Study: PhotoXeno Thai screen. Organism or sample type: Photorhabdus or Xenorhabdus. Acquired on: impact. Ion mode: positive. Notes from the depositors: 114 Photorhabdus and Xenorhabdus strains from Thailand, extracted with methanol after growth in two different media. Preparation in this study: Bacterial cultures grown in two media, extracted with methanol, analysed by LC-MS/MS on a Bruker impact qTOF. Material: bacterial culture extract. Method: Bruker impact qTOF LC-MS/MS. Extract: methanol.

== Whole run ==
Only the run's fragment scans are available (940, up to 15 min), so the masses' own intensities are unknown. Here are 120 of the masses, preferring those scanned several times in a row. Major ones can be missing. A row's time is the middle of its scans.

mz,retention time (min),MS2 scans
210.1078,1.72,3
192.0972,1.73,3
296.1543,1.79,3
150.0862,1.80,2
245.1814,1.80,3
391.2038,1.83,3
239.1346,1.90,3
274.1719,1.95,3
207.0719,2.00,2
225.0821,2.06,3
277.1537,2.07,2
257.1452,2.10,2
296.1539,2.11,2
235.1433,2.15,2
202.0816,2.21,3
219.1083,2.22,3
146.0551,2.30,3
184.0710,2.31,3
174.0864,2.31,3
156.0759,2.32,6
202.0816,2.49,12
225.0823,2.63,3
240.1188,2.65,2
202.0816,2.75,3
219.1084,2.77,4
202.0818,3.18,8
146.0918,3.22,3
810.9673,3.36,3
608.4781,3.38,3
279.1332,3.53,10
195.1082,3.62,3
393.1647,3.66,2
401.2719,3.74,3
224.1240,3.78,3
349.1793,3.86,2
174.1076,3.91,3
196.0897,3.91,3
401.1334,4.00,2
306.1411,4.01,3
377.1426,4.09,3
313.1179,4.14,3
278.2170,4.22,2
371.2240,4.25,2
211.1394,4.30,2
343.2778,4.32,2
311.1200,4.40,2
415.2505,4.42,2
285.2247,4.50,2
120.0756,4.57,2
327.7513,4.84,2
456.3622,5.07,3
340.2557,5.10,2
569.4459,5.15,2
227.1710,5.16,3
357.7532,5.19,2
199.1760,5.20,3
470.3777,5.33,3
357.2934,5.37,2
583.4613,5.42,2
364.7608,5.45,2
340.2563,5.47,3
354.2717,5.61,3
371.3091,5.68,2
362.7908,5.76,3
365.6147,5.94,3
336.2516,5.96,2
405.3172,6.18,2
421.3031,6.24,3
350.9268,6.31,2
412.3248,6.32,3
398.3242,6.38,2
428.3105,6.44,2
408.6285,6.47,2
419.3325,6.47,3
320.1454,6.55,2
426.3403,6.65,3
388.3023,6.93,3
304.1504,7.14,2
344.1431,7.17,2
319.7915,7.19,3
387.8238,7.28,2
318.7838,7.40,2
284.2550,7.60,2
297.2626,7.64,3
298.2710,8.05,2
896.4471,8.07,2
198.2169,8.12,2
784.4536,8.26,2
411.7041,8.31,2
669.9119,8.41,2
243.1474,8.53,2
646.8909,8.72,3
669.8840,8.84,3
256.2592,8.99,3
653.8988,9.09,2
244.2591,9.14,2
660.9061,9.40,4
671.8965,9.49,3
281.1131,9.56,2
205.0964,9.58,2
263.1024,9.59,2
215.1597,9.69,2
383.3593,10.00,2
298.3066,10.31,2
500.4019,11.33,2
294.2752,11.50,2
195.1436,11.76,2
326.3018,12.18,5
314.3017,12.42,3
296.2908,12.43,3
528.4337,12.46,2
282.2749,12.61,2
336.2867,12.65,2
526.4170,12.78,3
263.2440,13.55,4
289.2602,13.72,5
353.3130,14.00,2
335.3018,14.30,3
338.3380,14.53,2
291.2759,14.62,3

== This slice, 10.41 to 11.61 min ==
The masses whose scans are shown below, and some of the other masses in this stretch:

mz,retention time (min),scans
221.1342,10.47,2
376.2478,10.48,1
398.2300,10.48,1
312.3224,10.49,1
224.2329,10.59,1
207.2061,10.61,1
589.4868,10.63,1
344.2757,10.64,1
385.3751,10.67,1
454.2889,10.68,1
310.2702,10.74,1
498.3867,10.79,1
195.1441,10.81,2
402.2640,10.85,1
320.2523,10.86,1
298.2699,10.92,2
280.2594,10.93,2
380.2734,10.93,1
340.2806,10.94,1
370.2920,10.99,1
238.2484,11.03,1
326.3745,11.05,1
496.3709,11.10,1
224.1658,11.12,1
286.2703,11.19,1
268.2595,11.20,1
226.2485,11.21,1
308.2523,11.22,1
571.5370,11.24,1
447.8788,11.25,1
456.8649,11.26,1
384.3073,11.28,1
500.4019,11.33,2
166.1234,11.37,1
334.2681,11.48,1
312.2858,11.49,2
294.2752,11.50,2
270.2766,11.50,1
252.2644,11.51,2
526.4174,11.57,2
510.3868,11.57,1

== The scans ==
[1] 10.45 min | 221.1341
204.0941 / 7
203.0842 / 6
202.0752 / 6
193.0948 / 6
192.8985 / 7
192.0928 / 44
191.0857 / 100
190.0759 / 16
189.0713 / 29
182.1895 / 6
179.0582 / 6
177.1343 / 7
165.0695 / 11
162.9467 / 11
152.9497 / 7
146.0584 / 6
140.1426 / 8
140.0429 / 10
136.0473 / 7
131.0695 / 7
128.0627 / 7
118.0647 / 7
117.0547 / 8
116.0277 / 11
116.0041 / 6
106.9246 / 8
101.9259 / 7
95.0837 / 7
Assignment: No confident formula. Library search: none.

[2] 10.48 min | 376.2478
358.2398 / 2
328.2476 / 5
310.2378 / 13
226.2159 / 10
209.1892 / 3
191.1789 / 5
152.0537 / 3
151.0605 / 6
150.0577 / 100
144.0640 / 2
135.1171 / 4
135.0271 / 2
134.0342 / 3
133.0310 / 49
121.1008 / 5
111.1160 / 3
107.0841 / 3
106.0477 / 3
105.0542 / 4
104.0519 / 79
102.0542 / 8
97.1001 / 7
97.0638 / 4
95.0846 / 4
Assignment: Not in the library, but it fragments like FA 14:1 amide of methionine offset by +18.0106 = +H2O. Ion formula C19H38NO4S+. Suggests water added: a hydrated form, or a less dehydrated ion of the same compound.
Peak assignments: 95.0846: C7H11+ | 97.0638: C6H9O+ | 97.1001: C7H13+ | 102.0542: C4H8NO2+ | 104.0519: C4H10NS+ | 106.0477: C3H8NO3+ | 107.0841: C8H11+ | 111.1160: C8H15+ | 121.1008: C9H13+ | 133.0310: C5H9O2S+ | 135.0271: C8H7S+ | 135.1171: C10H15+ | 150.0577: C5H12NO2S+ | 152.0537: C8H10NS+ | 191.1789: C14H23+ | 209.1892: C14H25O+ | 310.2378: C18H32NO3+ | 328.2476: C18H34NO4+ (loss of CH4S)

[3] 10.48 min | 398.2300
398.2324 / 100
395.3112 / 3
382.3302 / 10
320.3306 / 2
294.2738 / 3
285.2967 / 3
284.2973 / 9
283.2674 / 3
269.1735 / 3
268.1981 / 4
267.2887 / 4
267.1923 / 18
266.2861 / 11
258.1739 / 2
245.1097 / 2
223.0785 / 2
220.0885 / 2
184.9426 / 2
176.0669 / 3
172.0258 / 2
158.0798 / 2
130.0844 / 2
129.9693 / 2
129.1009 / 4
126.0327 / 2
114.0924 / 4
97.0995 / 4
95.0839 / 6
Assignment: Best ion formula, uncertain: C19H37NNaO4S+. This scan alone may not settle the call.

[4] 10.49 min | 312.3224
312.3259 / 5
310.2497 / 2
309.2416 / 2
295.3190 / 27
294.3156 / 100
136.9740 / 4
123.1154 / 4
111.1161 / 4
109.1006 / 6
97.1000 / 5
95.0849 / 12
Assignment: Ion C20H42NO+, likely [M+H]+ of C20H41NO; structure open. Estimated probability 0.85.
Peak assignments: 95.0849: C7H11+ | 97.1000: C7H13+ | 109.1006: C8H13+ | 294.3156: C20H40N+ (loss of H2O) | 312.3259: precursor

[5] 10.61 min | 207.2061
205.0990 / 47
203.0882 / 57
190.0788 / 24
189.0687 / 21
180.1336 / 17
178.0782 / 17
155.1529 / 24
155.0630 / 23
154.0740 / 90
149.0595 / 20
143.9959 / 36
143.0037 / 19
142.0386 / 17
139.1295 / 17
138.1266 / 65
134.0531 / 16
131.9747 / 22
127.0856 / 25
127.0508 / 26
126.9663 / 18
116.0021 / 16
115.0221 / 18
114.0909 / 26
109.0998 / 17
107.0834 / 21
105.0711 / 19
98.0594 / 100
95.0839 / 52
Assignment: No confident formula. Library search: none.

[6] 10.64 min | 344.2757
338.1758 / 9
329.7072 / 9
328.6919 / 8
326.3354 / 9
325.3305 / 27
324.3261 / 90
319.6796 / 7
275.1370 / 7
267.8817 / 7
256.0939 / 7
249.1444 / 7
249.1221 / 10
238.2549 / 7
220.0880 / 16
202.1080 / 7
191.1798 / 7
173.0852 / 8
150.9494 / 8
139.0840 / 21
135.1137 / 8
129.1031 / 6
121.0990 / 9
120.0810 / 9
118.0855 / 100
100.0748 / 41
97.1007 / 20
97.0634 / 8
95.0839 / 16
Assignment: Best ion formula, uncertain: C19H38NO4+. Estimated probability 0.79.
Peak assignments: 95.0839: C7H11+ | 97.0634: C6H9O+ | 97.1007: C7H13+ | 100.0748: C5H10NO+ | 118.0855: C5H12NO2+ | 120.0810: C8H10N+ | 121.0990: C9H13+ | 202.1080: C9H16NO4+

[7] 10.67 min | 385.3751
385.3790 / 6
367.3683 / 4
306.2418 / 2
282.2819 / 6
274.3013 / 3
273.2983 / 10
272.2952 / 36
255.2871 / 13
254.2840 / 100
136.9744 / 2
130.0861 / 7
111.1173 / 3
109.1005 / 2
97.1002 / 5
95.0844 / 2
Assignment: Ion C23H49N2O2+, likely [M+H]+ of C23H48N2O2; structure open. Estimated probability 0.88.
Peak assignments: 97.1002: C7H13+ | 130.0861: C6H12NO2+ | 254.2840: C17H36N+ | 272.2952: C17H38NO+ | 367.3683: C23H47N2O+ (loss of H2O) | 385.3790: precursor

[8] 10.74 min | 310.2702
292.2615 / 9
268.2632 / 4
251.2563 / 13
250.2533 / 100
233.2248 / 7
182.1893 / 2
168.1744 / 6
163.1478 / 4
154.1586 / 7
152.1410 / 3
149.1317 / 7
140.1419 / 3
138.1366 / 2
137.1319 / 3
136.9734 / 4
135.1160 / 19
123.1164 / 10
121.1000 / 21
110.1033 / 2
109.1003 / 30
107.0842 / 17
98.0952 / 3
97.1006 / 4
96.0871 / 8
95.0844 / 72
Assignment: Best ion formula, uncertain: C19H36NO2+. Estimated probability 0.73.
Peak assignments: 95.0844: C7H11+ | 97.1006: C7H13+ | 107.0842: C8H11+ | 109.1003: C8H13+ | 121.1000: C9H13+ | 123.1164: C9H15+ | 135.1160: C10H15+ | 149.1317: C11H17+ | 154.1586: C10H20N+ | 168.1744: C11H22N+ | 233.2248: C17H29+ (loss of C2H7NO2) | 250.2533: C17H32N+ (loss of C2H4O2) | 292.2615: C19H34NO+ (loss of H2O)

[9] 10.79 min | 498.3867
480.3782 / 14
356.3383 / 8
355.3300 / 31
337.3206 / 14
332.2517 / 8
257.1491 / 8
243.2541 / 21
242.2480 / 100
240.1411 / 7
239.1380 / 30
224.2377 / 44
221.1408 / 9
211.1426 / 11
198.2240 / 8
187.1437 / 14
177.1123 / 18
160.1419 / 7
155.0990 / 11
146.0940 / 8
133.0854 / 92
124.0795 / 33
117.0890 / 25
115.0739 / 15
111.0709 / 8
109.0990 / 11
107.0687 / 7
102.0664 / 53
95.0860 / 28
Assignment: Precursor loses H2O to 480.3782. Formula candidates: C27H52N3O5+, score 0.55. Top candidate: [M+H]+ of C27H51N3O5. Under C27H52N3O5+: assigned product ions: 480.3782 C27H50N3O4+, 337.3206 C21H41N2O+, 332.2517 C16H34N3O4+, 242.2480 C15H32NO+, 239.1380 C12H19N2O3+, 224.2377 C15H30N+, 211.1426 C11H19N2O2+, 187.1437 C9H19N2O2+, 160.1419 C7H18N3O+, 146.0940 C10H12N+, 115.0739 C6H11O2+, 109.0990 C8H13+, 107.0687 C4H11O3+, 102.0664 C3H8N3O+, 95.0860 C7H11+. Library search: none.

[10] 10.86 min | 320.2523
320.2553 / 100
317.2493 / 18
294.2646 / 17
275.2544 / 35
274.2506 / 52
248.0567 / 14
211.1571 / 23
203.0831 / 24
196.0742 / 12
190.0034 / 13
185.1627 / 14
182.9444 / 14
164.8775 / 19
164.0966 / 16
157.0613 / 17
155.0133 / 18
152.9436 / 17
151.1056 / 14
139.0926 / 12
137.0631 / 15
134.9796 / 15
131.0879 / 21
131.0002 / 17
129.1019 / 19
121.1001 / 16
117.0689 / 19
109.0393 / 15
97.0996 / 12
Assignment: Best ion formula, uncertain: C20H34NO2+. This scan alone may not settle the call. Much of the strong signal is not assigned to this ion.

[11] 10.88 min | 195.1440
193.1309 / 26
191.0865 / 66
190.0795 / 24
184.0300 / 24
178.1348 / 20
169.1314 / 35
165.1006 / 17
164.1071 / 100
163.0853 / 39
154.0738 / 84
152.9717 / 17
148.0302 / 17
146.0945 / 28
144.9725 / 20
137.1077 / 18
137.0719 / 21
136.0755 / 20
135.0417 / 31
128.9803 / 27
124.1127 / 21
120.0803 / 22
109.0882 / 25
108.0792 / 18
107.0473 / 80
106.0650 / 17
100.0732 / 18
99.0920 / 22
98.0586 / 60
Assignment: No confident formula. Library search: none.

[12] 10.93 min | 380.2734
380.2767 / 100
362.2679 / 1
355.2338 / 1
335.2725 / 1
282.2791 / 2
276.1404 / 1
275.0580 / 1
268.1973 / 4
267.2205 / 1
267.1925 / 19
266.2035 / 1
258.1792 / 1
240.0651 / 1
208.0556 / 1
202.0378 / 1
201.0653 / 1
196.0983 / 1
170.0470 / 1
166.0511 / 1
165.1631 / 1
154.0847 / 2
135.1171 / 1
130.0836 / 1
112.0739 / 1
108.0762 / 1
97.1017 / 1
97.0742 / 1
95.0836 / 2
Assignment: Ion C20H39NNaO4+, likely [M+Na]+ of C20H39NO4; structure open. Another ion of the same compound would help confirm this. Estimated probability 0.76.
Peak assignments: 108.0762: C5H11NNa+ | 135.1171: C10H15+ | 165.1631: C12H21+ | 282.2791: C18H36NO+ (loss of C2H3NaO3) | 362.2679: C20H37NNaO3+ (loss of H2O) | 380.2767: precursor

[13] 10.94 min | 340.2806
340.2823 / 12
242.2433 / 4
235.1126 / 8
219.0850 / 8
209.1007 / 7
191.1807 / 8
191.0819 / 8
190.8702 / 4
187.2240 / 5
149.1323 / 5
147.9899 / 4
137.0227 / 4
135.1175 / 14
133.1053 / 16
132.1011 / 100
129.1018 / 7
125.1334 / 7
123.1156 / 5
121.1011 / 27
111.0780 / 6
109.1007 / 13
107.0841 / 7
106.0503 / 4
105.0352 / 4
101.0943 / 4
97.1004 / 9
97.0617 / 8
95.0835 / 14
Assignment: A weak lead: FA 14:1 amide of leucine, C20H37NO3, [M+H]+. Estimated probability 0.58.
Peak assignments: 95.0835: C7H11+ | 97.1004: C7H13+ | 106.0503: C3H8NO3+ | 107.0841: C8H11+ | 109.1007: C8H13+ | 111.0780: C7H11O+ | 121.1011: C9H13+ | 123.1156: C9H15+ | 125.1334: C9H17+ | 132.1011: C6H14NO2+ | 135.1175: C10H15+ | 149.1323: C11H17+ | 340.2823: precursor

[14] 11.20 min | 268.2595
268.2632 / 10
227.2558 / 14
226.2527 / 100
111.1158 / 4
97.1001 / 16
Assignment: The ion is C17H34NO+. Estimated probability 0.97.
Peak assignments: 97.1001: C7H13+ | 111.1158: C8H15+ | 226.2527: C15H32N+ (loss of C2H2O) | 268.2632: precursor
Candidates for C17H33NO [M+H]+, with the chance of each: CCCCC=CCCCCCCCCCNC(C)=O (in silico) (0.17) | other (0.83)

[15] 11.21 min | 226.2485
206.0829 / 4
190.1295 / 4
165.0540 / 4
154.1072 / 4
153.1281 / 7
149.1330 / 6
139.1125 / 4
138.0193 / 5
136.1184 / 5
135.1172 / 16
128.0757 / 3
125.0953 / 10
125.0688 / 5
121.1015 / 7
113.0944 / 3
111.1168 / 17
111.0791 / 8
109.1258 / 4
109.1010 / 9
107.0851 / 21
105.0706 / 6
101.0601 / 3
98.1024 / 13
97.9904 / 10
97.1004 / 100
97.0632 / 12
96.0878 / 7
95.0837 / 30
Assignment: The ion is C15H32N+. Possibly formed in the source. Estimated probability 0.95.
Peak assignments: 95.0837: C7H11+ | 97.1004: C7H13+ | 109.1010: C8H13+ | 111.1168: C8H15+

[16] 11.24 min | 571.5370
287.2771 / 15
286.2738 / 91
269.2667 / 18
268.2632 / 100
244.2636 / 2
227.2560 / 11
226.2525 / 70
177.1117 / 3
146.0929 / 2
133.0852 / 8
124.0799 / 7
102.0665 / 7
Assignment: Best ion formula, uncertain: C34H71N2O4+. Estimated probability 0.51.
Peak assignments: 226.2525: C15H32N+ | 268.2632: C17H34NO+ | 286.2738: C17H36NO2+

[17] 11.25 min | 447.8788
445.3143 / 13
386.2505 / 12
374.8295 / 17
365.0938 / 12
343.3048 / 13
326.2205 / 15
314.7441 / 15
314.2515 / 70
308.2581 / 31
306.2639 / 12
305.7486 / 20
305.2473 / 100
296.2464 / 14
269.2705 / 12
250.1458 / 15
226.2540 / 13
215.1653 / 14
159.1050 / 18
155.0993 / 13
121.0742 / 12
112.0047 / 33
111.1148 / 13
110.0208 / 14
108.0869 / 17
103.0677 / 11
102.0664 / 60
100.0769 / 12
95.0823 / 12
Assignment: Fragments with one fitting formula: 111.1148 C8H15+, 100.0769 C5H10NO+. No confident formula. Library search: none.

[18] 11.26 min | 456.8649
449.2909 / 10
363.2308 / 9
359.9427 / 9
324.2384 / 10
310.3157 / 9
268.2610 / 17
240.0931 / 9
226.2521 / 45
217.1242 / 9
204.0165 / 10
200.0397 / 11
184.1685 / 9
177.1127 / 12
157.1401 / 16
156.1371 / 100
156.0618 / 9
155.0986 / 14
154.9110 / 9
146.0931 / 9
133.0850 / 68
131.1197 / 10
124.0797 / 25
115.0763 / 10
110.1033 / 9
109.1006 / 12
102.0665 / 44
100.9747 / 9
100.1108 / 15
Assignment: Fragments with one fitting formula: 115.0763 C6H11O2+, 100.1108 C6H14N+. No confident formula. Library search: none.

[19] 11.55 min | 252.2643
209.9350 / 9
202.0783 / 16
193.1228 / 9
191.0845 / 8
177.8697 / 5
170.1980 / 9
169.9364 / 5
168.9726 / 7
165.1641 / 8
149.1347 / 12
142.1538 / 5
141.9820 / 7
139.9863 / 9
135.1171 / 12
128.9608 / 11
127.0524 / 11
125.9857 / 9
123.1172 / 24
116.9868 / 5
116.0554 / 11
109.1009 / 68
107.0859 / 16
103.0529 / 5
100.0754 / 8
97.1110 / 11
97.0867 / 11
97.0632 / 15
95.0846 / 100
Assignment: The ion is C17H34N+. Possibly formed in the source. Estimated probability 0.92.
Peak assignments: 95.0846: C7H11+ | 107.0859: C8H11+ | 109.1009: C8H13+ | 123.1172: C9H15+ | 135.1171: C10H15+ | 165.1641: C12H21+ (loss of C5H13N)

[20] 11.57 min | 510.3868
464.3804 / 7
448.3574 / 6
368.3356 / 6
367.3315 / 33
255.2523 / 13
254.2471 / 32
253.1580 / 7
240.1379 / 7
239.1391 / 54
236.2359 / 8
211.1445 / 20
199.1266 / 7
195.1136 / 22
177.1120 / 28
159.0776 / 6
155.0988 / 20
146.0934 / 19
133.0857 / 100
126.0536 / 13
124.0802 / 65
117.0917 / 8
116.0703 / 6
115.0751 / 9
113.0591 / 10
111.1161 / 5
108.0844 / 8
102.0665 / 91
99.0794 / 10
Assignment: Ion C28H52N3O5+, likely [M+H]+ of C28H51N3O5; structure open. Estimated probability 0.93. Likely class: Peptidomimetics. This scan alone may not settle the call.
Peak assignments: 99.0794: C6H11O+ | 102.0665: C3H8N3O+ | 111.1161: C8H15+ | 113.0591: C6H9O2+ | 115.0751: C6H11O2+ | 116.0703: C5H10NO2+ | 117.0917: C6H13O2+ | 126.0536: C6H8NO2+ | 236.2359: C16H30N+ | 240.1379: C16H18NO+ | 253.1580: C18H21O+ | 254.2471: C16H32NO+ | 464.3804: C27H50N3O3+ (loss of CH2O2)

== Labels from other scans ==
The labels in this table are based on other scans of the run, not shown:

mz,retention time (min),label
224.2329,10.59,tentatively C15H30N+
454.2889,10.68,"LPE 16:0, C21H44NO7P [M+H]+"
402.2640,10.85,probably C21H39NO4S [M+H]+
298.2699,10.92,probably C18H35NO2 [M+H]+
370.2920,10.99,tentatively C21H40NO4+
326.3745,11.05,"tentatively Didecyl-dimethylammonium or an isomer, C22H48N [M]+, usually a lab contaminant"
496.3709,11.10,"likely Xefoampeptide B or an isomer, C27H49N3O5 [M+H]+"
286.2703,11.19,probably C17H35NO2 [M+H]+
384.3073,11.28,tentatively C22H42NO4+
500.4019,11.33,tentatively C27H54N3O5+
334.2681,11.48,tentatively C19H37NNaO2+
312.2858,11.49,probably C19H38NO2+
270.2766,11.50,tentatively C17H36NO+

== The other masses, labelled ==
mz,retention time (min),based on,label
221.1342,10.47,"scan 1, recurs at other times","unknown (perhaps background, or a peak's tail)"
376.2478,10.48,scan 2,C19H38NO4S+
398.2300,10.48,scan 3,tentatively C19H37NNaO4S+
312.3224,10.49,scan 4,probably C20H41NO [M+H]+
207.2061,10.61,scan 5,unknown
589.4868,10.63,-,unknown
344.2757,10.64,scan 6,tentatively C19H38NO4+
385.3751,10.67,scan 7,probably C23H48N2O2 [M+H]+
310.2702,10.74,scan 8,tentatively C19H36NO2+
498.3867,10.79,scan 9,unknown
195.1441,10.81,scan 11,unknown
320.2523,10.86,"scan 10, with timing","tentatively C20H34NO2+ (the spectrum may be mixed), though it may just be [M+Na]+ of the molecule that gives 298.2699 (C18H35NO2)"
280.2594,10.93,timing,probably [M+H-H2O]+ of the molecule that gives 298.2699 (C18H35NO2)
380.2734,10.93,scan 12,probably C20H39NO4 [M+Na]+
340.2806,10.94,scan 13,"tentatively FA 14:1 amide of leucine, C20H37NO3 [M+H]+"
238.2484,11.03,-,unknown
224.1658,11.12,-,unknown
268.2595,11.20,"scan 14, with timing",probably [M+H-H2O]+ of the molecule that gives 286.2703 (C17H35NO2)
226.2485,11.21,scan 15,probably C15H32N+
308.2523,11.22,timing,probably [M+Na]+ of the molecule that gives 286.2703 (C17H35NO2)
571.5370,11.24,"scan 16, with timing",probably [2M+H]+ of the molecule that gives 286.2703 (C17H35NO2)
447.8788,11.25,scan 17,unknown
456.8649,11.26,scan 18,unknown
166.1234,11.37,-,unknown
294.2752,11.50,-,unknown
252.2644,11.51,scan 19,probably C17H34N+
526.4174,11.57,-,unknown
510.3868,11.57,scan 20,probably C28H51N3O5 [M+H]+

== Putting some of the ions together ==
- At 10.92 min, 2 masses probably come from one molecule, C18H35NO2: 298.2699 [M+H]+ and 280.2594 [M+H-H2O]+.
- At 11.19 min, 4 masses probably come from one molecule, C17H35NO2: 286.2703 [M+H]+, 308.2523 [M+Na]+, 268.2595 [M+H-H2O]+ and 571.5370 [2M+H]+.